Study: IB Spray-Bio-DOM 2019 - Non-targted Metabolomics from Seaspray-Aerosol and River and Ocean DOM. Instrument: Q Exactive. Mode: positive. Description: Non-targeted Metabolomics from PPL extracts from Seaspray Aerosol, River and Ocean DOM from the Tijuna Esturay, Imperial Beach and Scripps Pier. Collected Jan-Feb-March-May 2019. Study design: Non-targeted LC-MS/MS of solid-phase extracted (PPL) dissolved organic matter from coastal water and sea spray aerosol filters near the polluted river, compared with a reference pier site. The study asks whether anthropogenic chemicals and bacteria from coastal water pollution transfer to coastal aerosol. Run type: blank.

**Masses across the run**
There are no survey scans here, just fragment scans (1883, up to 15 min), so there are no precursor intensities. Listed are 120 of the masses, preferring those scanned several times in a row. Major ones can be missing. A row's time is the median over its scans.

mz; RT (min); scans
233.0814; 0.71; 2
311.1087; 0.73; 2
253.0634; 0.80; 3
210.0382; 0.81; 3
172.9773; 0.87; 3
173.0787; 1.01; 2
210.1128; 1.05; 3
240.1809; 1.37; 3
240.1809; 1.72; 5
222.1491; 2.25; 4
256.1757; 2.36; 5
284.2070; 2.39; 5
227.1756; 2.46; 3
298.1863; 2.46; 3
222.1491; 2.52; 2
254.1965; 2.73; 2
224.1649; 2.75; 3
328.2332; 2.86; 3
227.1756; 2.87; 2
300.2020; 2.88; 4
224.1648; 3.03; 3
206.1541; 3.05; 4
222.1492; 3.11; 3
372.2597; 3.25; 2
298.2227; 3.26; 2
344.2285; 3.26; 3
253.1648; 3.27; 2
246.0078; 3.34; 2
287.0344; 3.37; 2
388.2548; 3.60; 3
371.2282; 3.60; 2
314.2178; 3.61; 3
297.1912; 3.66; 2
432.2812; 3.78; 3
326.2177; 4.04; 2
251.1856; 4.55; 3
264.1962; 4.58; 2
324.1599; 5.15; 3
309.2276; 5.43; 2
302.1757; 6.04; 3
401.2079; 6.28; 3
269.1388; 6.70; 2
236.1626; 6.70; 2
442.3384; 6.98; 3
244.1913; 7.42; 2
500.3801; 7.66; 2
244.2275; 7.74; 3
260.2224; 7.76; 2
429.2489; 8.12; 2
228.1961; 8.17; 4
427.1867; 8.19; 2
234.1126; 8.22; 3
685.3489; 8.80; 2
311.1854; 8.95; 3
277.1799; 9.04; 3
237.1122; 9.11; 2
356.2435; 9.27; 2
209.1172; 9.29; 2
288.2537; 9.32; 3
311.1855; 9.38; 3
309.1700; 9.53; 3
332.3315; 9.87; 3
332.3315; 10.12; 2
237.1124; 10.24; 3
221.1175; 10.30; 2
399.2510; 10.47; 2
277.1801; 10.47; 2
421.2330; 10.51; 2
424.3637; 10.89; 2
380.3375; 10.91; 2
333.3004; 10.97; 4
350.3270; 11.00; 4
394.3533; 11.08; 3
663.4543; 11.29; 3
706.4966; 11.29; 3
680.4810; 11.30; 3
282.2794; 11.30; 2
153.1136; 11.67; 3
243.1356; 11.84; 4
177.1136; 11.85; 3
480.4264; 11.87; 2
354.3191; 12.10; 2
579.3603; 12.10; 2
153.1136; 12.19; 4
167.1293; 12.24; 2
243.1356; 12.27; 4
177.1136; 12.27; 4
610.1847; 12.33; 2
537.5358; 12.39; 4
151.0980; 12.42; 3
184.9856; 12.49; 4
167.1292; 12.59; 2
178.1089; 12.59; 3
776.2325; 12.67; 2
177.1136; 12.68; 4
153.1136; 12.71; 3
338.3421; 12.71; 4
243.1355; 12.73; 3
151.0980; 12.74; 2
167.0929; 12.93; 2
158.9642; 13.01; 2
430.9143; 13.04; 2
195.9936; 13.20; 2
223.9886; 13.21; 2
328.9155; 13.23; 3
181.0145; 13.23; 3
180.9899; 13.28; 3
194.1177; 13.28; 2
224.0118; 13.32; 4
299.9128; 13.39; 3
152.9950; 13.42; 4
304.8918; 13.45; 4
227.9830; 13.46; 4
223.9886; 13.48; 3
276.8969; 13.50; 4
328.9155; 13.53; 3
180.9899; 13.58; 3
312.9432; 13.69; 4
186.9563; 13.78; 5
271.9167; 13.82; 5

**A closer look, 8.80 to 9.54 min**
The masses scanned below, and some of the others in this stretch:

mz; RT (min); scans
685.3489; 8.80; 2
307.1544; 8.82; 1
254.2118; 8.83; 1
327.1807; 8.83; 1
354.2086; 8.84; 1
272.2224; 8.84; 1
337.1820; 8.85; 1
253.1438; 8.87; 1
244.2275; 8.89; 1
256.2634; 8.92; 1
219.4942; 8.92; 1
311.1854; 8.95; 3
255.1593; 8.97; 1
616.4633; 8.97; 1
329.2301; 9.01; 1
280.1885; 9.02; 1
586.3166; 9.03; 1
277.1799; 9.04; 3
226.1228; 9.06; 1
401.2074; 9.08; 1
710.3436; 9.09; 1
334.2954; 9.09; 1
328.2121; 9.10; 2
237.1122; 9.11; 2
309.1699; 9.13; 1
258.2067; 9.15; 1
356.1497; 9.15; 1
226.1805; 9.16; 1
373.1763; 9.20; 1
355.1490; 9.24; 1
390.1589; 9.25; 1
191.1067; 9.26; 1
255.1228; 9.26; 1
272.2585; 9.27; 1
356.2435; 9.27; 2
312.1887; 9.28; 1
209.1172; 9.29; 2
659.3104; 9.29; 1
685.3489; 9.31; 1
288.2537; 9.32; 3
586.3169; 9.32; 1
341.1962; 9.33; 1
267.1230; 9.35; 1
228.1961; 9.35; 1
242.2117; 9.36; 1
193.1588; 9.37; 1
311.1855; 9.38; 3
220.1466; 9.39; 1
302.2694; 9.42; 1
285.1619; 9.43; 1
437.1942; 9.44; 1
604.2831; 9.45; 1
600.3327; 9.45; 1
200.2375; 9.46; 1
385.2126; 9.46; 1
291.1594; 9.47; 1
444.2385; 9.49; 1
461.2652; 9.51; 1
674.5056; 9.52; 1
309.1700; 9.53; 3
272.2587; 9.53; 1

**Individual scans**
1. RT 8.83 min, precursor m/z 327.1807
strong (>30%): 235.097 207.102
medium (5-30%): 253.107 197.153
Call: Likely formula C17H26O6 ([M+H]+, ion C17H27O6+). Estimated probability 0.86.
Peak assignments:
  197.153 C12H21O2+ loss of C5H6O4
  207.102 C12H15O3+ loss of C5H12O3
  253.107 C13H17O5+ loss of C4H10O

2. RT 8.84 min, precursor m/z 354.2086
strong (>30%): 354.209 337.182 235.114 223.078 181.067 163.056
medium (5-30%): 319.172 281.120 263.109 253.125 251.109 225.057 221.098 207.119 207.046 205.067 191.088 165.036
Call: Precursor loses NH3 to 337.182, H2O + NH3 to 319.172. No formula scored well. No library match.

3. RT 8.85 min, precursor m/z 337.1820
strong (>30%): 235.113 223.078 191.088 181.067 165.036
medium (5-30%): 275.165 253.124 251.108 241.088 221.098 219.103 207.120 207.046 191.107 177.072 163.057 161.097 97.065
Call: Fragments with one fitting formula: 97.065 C6H9O+. No formula scored well. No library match.

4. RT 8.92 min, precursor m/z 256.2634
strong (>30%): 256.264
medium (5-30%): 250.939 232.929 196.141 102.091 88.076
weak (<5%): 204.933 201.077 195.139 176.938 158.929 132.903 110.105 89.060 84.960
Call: Tentative composition C16H34NO+. This spectrum alone may not be enough to confirm it.

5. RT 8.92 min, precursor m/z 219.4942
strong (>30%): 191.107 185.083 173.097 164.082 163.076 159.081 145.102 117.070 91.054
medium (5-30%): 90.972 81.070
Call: No formula scored well. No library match.

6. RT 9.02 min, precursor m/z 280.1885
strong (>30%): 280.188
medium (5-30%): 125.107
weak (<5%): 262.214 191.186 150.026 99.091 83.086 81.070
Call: Composition C14H27NNaO3+; not identified further. This ion alone may not settle the call.

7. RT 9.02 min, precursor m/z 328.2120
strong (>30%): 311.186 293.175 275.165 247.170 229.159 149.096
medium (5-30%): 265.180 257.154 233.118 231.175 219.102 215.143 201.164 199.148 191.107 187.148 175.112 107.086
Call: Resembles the [M+NH4]+ spectrum of Isolactarorufin (CC1(C)CC2C(C1)C(C)(O)C13CC1(COC3=O)C2O, m/z 284.1856); the precursor differs by +C2H4O. Formula C17H26O5, [M+NH4]+. The link is tentative.
Peak assignments:
  107.086 C8H11+
  149.096 C10H13O+ loss of C7H17NO4
  175.112 C12H15O+
  215.143 C15H19O+
  229.159 C16H21O+
  247.170 C16H23O2+
  257.154 C17H21O2+
  265.180 C16H25O3+ loss of CH5NO2
  275.165 C17H23O3+ loss of 2 H2O + NH3
  293.175 C17H25O4+ loss of H2O + NH3
  311.186 C17H27O5+ loss of NH3

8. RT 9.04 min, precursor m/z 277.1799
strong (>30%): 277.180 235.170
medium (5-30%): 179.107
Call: Composition C17H25O3+; not identified further. Estimated probability 0.99.
Peak assignments:
  179.107 C11H15O2+ loss of C6H10O
  235.170 C15H23O2+ loss of C2H2O
  277.180 precursor

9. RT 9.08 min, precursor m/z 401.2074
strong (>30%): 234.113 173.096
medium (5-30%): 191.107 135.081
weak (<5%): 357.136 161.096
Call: Likely formula C22H28N2O5 ([M+H]+, ion C22H29N2O5+). Estimated probability 0.87.
Candidates for C22H28N2O5 [M+H]+, with the chance of each:
  CC(Cc1ccc(OCC2CNC(=O)O2)cc1)NCC(O)COc1ccccc1 (in silico) (20%)
  something else (80%)
Peak assignments:
  135.081 C9H11O+
  161.096 C11H13O+
  173.096 C12H13O+
  191.107 C12H15O2+
  234.113 C13H16NO3+ loss of C9H13NO2

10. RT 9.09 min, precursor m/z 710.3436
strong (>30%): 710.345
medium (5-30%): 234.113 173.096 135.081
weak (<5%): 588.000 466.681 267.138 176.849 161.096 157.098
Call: Fragments with one fitting formula: 135.081 C9H11O+. Formula candidates: C28H56NO19+ 0.10. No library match.

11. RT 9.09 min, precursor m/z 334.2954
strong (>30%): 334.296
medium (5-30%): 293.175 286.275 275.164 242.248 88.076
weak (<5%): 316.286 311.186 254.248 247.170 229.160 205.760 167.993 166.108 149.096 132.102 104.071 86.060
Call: Likely formula C18H39NO4 ([M+H]+, ion C18H40NO4+). Estimated probability 0.89.
Candidates for C18H39NO4 [M+H]+, with the chance of each:
  CCCCCCCCCCCC[N+]([O-])(CCO)CCOCCO (in silico) (12%)
  3-[2,3-dihydroxypropyl(dodecyl)amino]propane-1,2-diol, CCCCCCCCCCCCN(CC(O)CO)CC(O)CO (11%)
  something else (77%)
Peak assignments:
  86.060 C4H8NO+
  88.076 C4H10NO+
  104.071 C4H10NO2+
  132.102 C6H14NO2+
  149.096 C10H13O+
  166.108 C6H16NO4+ loss of C12H24
  242.248 C15H32NO+ loss of C3H8O3
  254.248 C16H32NO+
  286.275 C17H36NO2+ loss of CH4O2
  334.296 precursor

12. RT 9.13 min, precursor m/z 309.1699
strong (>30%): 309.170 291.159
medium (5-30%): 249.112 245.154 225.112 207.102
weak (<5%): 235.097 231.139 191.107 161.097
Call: Likely formula C17H24O5 ([M+H]+, ion C17H25O5+). Estimated probability 0.99.
Peak assignments:
  161.097 C11H13O+ loss of C6H12O4
  191.107 C12H15O2+ loss of C5H10O3
  207.102 C12H15O3+ loss of C5H10O2
  225.112 C12H17O4+ loss of C5H8O
  231.139 C15H19O2+ loss of C2H6O3
  235.097 C13H15O4+ loss of C4H10O
  245.154 C16H21O2+ loss of CH2O2 + H2O
  249.112 C14H17O4+ loss of C3H8O
  291.159 C17H23O4+ loss of H2O
  309.170 precursor

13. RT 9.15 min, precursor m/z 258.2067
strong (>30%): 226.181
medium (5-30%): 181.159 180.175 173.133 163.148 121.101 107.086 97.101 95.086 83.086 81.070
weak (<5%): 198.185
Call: Composition C14H28NO3+; not identified further. Estimated probability 1.00. Likely class: Fatty Acyls.
Peak assignments:
  81.070 C6H9+ loss of C8H19NO3
  83.086 C6H11+ loss of C8H17NO3
  95.086 C7H11+ loss of C7H17NO3
  97.101 C7H13+ loss of C7H15NO3
  107.086 C8H11+
  121.101 C9H13+
  163.148 C12H19+
  173.133 C13H17+
  180.175 C12H22N+ loss of C2H6O3
  181.159 C12H21O+ loss of C2H7NO2
  198.185 C12H24NO+ loss of C2H4O2
  226.181 C13H24NO2+ loss of CH4O

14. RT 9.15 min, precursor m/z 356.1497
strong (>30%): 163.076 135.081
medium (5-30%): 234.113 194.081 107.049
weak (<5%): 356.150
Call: Composition C20H22NO5+; not identified further. Estimated probability 1.00.
Peak assignments:
  107.049 C7H7O+
  135.081 C9H11O+
  163.076 C10H11O2+ loss of C10H11NO3
  194.081 C10H12NO3+ loss of C10H10O2
  234.113 C13H16NO3+ loss of C7H6O2
  356.150 precursor

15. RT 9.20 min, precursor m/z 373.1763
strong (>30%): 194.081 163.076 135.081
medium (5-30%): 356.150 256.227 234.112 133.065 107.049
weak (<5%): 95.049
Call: Composition C20H25N2O5+; not identified further. Estimated probability 0.99.
Peak assignments:
  95.049 C6H7O+
  107.049 C7H7O+
  133.065 C9H9O+
  135.081 C9H11O+
  163.076 C10H11O2+
  194.081 C10H12NO3+ loss of C10H13NO2
  234.112 C13H16NO3+ loss of C7H9NO2
  356.150 C20H22NO5+ loss of NH3

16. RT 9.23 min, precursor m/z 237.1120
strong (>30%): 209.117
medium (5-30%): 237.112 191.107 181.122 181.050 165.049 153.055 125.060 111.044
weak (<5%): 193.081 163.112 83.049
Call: Composition C13H17O4+; not identified further. Estimated probability 0.99.
Peak assignments:
  83.049 C5H7O+ loss of C8H10O3
  111.044 C6H7O2+ loss of C7H10O2
  125.060 C7H9O2+ loss of C6H8O2
  153.055 C8H9O3+ loss of C5H8O
  163.112 C11H15O+ loss of C2H2O3
  181.050 C9H9O4+ loss of C4H8
  181.122 C11H17O2+ loss of C2O2
  191.107 C12H15O2+ loss of CH2O2
  209.117 C12H17O3+ loss of CO
  237.112 precursor

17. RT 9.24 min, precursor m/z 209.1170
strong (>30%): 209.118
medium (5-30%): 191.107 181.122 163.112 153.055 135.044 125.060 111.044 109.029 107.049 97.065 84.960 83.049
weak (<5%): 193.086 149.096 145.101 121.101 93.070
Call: Composition C12H17O3+; not identified further. Estimated probability 0.99.
Peak assignments:
  83.049 C5H7O+ loss of C7H10O2
  93.070 C7H9+ loss of C5H8O3
  97.065 C6H9O+ loss of C6H8O2
  107.049 C7H7O+ loss of C5H10O2
  109.029 C6H5O2+ loss of C6H12O
  111.044 C6H7O2+ loss of C6H10O
  121.101 C9H13+ loss of C3H4O3
  125.060 C7H9O2+ loss of C5H8O
  135.044 C8H7O2+ loss of C4H10O
  145.101 C11H13+ loss of CH2O2 + H2O
  149.096 C10H13O+ loss of C2H4O2
  153.055 C8H9O3+ loss of C4H8
  163.112 C11H15O+ loss of CH2O2
  181.122 C11H17O2+ loss of CO
  191.107 C12H15O2+ loss of H2O
  193.086 C11H13O3+ loss of CH4
  209.118 precursor

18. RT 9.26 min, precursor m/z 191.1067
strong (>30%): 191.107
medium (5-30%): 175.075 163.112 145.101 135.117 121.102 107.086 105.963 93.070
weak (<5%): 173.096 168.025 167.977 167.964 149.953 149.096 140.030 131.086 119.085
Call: Composition C12H15O2+; not identified further. Estimated probability 1.00.
Peak assignments:
  93.070 C7H9+ loss of C5H6O2
  107.086 C8H11+ loss of C4H4O2
  119.085 C9H11+ loss of C3H4O2
  121.102 C9H13+ loss of C3H2O2
  131.086 C10H11+ loss of C2H4O2
  135.117 C10H15+ loss of C2O2
  145.101 C11H13+ loss of CH2O2
  149.096 C10H13O+ loss of C2H2O
  163.112 C11H15O+ loss of CO
  173.096 C12H13O+ loss of H2O
  175.075 C11H11O2+ loss of CH4
  191.107 precursor

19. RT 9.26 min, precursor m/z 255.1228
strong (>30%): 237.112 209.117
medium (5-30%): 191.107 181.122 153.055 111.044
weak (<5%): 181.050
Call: Composition C13H19O5+; not identified further. Estimated probability 1.00.
Peak assignments:
  111.044 C6H7O2+ loss of C7H12O3
  153.055 C8H9O3+ loss of C5H10O2
  181.050 C9H9O4+ loss of C4H10O
  181.122 C11H17O2+ loss of C2H2O3
  191.107 C12H15O2+ loss of CH2O2 + H2O
  209.117 C12H17O3+ loss of CH2O2
  237.112 C13H17O4+ loss of H2O

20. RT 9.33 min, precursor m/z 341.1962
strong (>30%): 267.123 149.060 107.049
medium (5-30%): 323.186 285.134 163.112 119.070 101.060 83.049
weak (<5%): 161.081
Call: Composition C18H29O6+; not identified further. Estimated probability 1.00. Likely class: Benzene and substituted derivatives.
Peak assignments:
  83.049 C5H7O+
  101.060 C5H9O2+
  107.049 C7H7O+
  119.070 C5H11O3+
  149.060 C9H9O2+ loss of C9H20O4
  161.081 C7H13O4+ loss of C11H16O2
  163.112 C11H15O+ loss of C7H14O5
  267.123 C14H19O5+ loss of C4H10O
  285.134 C14H21O6+ loss of C4H8
  323.186 C18H27O5+ loss of H2O

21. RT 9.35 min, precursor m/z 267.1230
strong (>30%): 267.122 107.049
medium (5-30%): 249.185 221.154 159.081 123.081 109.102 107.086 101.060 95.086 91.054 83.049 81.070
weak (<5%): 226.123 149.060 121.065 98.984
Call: Composition C14H19O5+; not identified further. Estimated probability 0.99.
Peak assignments:
  81.070 C6H9+ loss of C8H10O5
  83.049 C5H7O+ loss of C9H12O4
  91.054 C7H7+ loss of C7H12O5
  95.086 C7H11+ loss of C7H8O5
  101.060 C5H9O2+ loss of C9H10O3
  107.049 C7H7O+ loss of C7H12O4
  107.086 C8H11+ loss of C6H8O5
  109.102 C8H13+ loss of C6H6O5
  121.065 C8H9O+ loss of C6H10O4
  123.081 C8H11O+ loss of C6H8O4
  149.060 C9H9O2+ loss of C5H10O3
  159.081 C11H11O+ loss of C3H8O4
  267.122 precursor

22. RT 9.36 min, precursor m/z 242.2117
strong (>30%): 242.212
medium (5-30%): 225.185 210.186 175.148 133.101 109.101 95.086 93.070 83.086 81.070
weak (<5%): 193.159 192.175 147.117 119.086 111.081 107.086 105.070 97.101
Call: Composition C14H28NO2+; not identified further. Estimated probability 1.00.
Peak assignments:
  81.070 C6H9+ loss of C8H19NO2
  83.086 C6H11+ loss of C8H17NO2
  93.070 C7H9+
  95.086 C7H11+ loss of C7H17NO2
  97.101 C7H13+ loss of C7H15NO2
  105.070 C8H9+
  107.086 C8H11+
  109.101 C8H13+ loss of C6H15NO2
  111.081 C7H11O+ loss of C7H17NO
  119.086 C9H11+
  133.101 C10H13+
  147.117 C11H15+
  175.148 C13H19+
  192.175 C13H22N+
  193.159 C13H21O+
  210.186 C13H24NO+ loss of CH4O
  225.185 C14H25O2+ loss of NH3
  242.212 precursor

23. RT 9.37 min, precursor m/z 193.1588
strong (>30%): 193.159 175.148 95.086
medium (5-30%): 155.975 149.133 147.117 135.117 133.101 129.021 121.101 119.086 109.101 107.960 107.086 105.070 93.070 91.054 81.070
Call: Composition C13H21O+; not identified further. Possibly formed in the source. Estimated probability 1.00.
Peak assignments:
  81.070 C6H9+ loss of C7H12O
  91.054 C7H7+ loss of C6H14O
  93.070 C7H9+ loss of C6H12O
  95.086 C7H11+ loss of C6H10O
  105.070 C8H9+ loss of C5H12O
  107.086 C8H11+ loss of C5H10O
  109.101 C8H13+ loss of C5H8O
  119.086 C9H11+ loss of C4H10O
  121.101 C9H13+ loss of C4H8O
  133.101 C10H13+ loss of C3H8O
  135.117 C10H15+ loss of C3H6O
  147.117 C11H15+ loss of C2H6O
  149.133 C11H17+ loss of C2H4O
  175.148 C13H19+ loss of H2O
  193.159 precursor

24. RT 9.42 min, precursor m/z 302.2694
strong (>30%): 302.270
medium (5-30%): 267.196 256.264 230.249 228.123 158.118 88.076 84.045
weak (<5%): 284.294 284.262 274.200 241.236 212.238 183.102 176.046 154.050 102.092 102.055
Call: Likely formula C17H35NO3 ([M+H]+, ion C17H36NO3+). Estimated probability 0.82.
Peak assignments:
  84.045 C4H6NO+
  88.076 C4H10NO+
  102.055 C4H8NO2+
  102.092 C5H12NO+
  158.118 C8H16NO2+ loss of C9H20O
  212.238 C14H30N+ loss of C3H6O3
  230.249 C14H32NO+ loss of C3H4O2
  256.264 C16H34NO+ loss of CH2O2
  302.270 precursor

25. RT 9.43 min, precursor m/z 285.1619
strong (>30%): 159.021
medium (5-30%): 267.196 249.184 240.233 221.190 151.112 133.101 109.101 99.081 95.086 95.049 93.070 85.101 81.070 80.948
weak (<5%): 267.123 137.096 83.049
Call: Precursor loses HCl to 249.184. Fragments with one fitting formula: 151.112 C10H15O+, 133.101 C10H13+, 109.101 C8H13+, 99.081 C6H11O+, 95.086 C7H11+, 95.049 C6H7O+, 93.070 C7H9+, 85.101 C6H13+, 81.070 C6H9+. Formula candidates: C16H26ClO2+ 0.17. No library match.

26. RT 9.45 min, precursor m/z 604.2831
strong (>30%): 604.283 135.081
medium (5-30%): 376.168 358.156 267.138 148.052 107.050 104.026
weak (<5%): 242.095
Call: Fragments with one fitting formula: 135.081 C9H11O+, 107.050 C7H7O+. Formula candidates: C35H43NO6P+ 0.25. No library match.

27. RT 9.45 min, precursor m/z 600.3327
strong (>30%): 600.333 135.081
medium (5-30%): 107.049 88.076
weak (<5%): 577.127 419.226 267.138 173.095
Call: Fragments with one fitting formula: 135.081 C9H11O+, 107.049 C7H7O+, 88.076 C4H10NO+. No formula scored well. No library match.

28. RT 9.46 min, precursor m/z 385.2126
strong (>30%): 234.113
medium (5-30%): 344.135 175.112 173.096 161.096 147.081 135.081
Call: Tentative composition C22H29N2O4+. Estimated probability 0.61.
Peak assignments:
  135.081 C9H11O+
  147.081 C10H11O+
  161.096 C11H13O+
  173.096 C12H13O+
  175.112 C12H15O+
  234.113 C13H16NO3+ loss of C9H13NO

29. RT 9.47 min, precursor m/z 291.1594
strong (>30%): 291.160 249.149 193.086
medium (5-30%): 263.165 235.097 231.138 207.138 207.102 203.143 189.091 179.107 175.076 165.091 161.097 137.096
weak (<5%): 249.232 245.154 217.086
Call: Composition C17H23O4+; not identified further. Estimated probability 1.00.
Peak assignments:
  137.096 C9H13O+ loss of C8H10O3
  161.097 C11H13O+ loss of C6H10O3
  165.091 C10H13O2+ loss of C7H10O2
  175.076 C11H11O2+ loss of C6H12O2
  179.107 C11H15O2+ loss of C6H8O2
  189.091 C12H13O2+ loss of C5H10O2
  193.086 C11H13O3+ loss of C6H10O
  203.143 C14H19O+ loss of C3H4O3
  207.102 C12H15O3+ loss of C5H8O
  207.138 C13H19O2+ loss of C4H4O2
  217.086 C13H13O3+ loss of C4H10O
  231.138 C15H19O2+ loss of C2H4O2
  235.097 C13H15O4+ loss of C4H8
  245.154 C16H21O2+ loss of CH2O2
  249.149 C15H21O3+ loss of C2H2O
  263.165 C16H23O3+ loss of CO
  291.160 precursor

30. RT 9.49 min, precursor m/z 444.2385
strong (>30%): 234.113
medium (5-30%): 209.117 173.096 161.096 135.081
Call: Composition C25H34NO6+; not identified further. Estimated probability 0.99. Likely class: Benzene and substituted derivatives.
Peak assignments:
  135.081 C9H11O+
  161.096 C11H13O+
  173.096 C12H13O+
  209.117 C12H17O3+
  234.113 C13H16NO3+

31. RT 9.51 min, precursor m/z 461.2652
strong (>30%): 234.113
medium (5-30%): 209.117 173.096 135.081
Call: Likely formula C25H33NO6 ([M+NH4]+, ion C25H37N2O6+). Estimated probability 0.93. Likely class: Benzene and substituted derivatives.
Candidates for C25H33NO6 [M+NH4]+, with the chance of each:
  CC(C)OCC(O)COc1ccc(C(C)(C)c2ccc(OCC3CNC(=O)O3)cc2)cc1 (in silico) (20%)
  something else (80%)
Peak assignments:
  135.081 C9H11O+
  173.096 C12H13O+
  209.117 C12H17O3+
  234.113 C13H16NO3+

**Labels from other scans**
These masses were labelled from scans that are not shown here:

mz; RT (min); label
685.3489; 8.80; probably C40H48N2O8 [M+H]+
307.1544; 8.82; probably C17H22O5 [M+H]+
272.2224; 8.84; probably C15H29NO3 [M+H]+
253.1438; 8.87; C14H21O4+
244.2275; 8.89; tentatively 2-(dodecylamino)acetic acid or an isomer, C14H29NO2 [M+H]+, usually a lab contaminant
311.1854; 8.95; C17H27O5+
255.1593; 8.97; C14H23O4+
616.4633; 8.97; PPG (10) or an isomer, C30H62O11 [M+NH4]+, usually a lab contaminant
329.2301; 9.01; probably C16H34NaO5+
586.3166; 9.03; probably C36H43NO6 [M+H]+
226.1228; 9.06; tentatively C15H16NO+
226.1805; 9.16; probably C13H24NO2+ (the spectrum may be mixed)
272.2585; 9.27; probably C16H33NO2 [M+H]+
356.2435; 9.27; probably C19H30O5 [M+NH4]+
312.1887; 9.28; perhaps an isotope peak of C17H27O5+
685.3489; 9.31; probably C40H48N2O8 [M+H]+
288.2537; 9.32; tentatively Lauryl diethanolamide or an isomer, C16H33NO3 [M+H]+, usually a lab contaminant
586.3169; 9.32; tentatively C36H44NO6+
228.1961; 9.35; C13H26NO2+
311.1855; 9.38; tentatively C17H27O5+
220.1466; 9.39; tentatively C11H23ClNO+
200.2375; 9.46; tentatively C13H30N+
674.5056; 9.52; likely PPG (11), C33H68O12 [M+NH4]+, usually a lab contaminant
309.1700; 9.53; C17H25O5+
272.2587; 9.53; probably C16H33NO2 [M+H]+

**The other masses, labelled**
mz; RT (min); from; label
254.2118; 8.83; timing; probably [M+H-H2O]+ of the molecule that gives 272.2224 (C15H29NO3)
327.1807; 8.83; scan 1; probably C17H26O6 [M+H]+
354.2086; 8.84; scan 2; unknown
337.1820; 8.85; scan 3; unknown
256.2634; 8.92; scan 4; tentatively C16H34NO+
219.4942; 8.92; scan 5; unknown
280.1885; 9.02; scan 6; probably C14H27NNaO3+
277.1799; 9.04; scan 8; C17H25O3+
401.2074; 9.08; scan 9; probably C22H28N2O5 [M+H]+
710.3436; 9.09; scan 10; unknown
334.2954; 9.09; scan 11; probably C18H39NO4 [M+H]+
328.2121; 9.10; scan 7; probably C17H26O5 [M+NH4]+
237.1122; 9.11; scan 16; C13H17O4+
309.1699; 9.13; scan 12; probably C17H24O5 [M+H]+
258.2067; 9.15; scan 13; C14H28NO3+
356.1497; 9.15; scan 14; C20H22NO5+
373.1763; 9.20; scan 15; C20H25N2O5+
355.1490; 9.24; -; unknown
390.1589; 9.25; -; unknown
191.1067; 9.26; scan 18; C12H15O2+
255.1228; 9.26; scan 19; C13H19O5+
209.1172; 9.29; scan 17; C12H17O3+
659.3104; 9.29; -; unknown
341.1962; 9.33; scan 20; C18H29O6+
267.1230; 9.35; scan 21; C14H19O5+
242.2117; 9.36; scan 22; C14H28NO2+
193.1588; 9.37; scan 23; C13H21O+
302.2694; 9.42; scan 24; probably C17H35NO3 [M+H]+
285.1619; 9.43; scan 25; unknown
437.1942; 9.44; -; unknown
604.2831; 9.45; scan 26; unknown
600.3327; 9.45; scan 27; unknown
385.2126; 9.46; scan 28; tentatively C22H29N2O4+
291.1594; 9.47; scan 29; C17H23O4+
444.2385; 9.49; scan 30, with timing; probably [M+H]+ of the molecule that gives 461.2652 (C25H33NO6)
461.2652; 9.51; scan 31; probably C25H33NO6 [M+NH4]+

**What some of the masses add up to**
- At 8.84 min, 2 masses probably come from one molecule, C15H29NO3: 272.2224 [M+H]+ and 254.2118 [M+H-H2O]+.
- At 9.51 min, 2 masses probably come from one molecule, C25H33NO6: 461.2652 [M+NH4]+ and 444.2385 [M+H]+.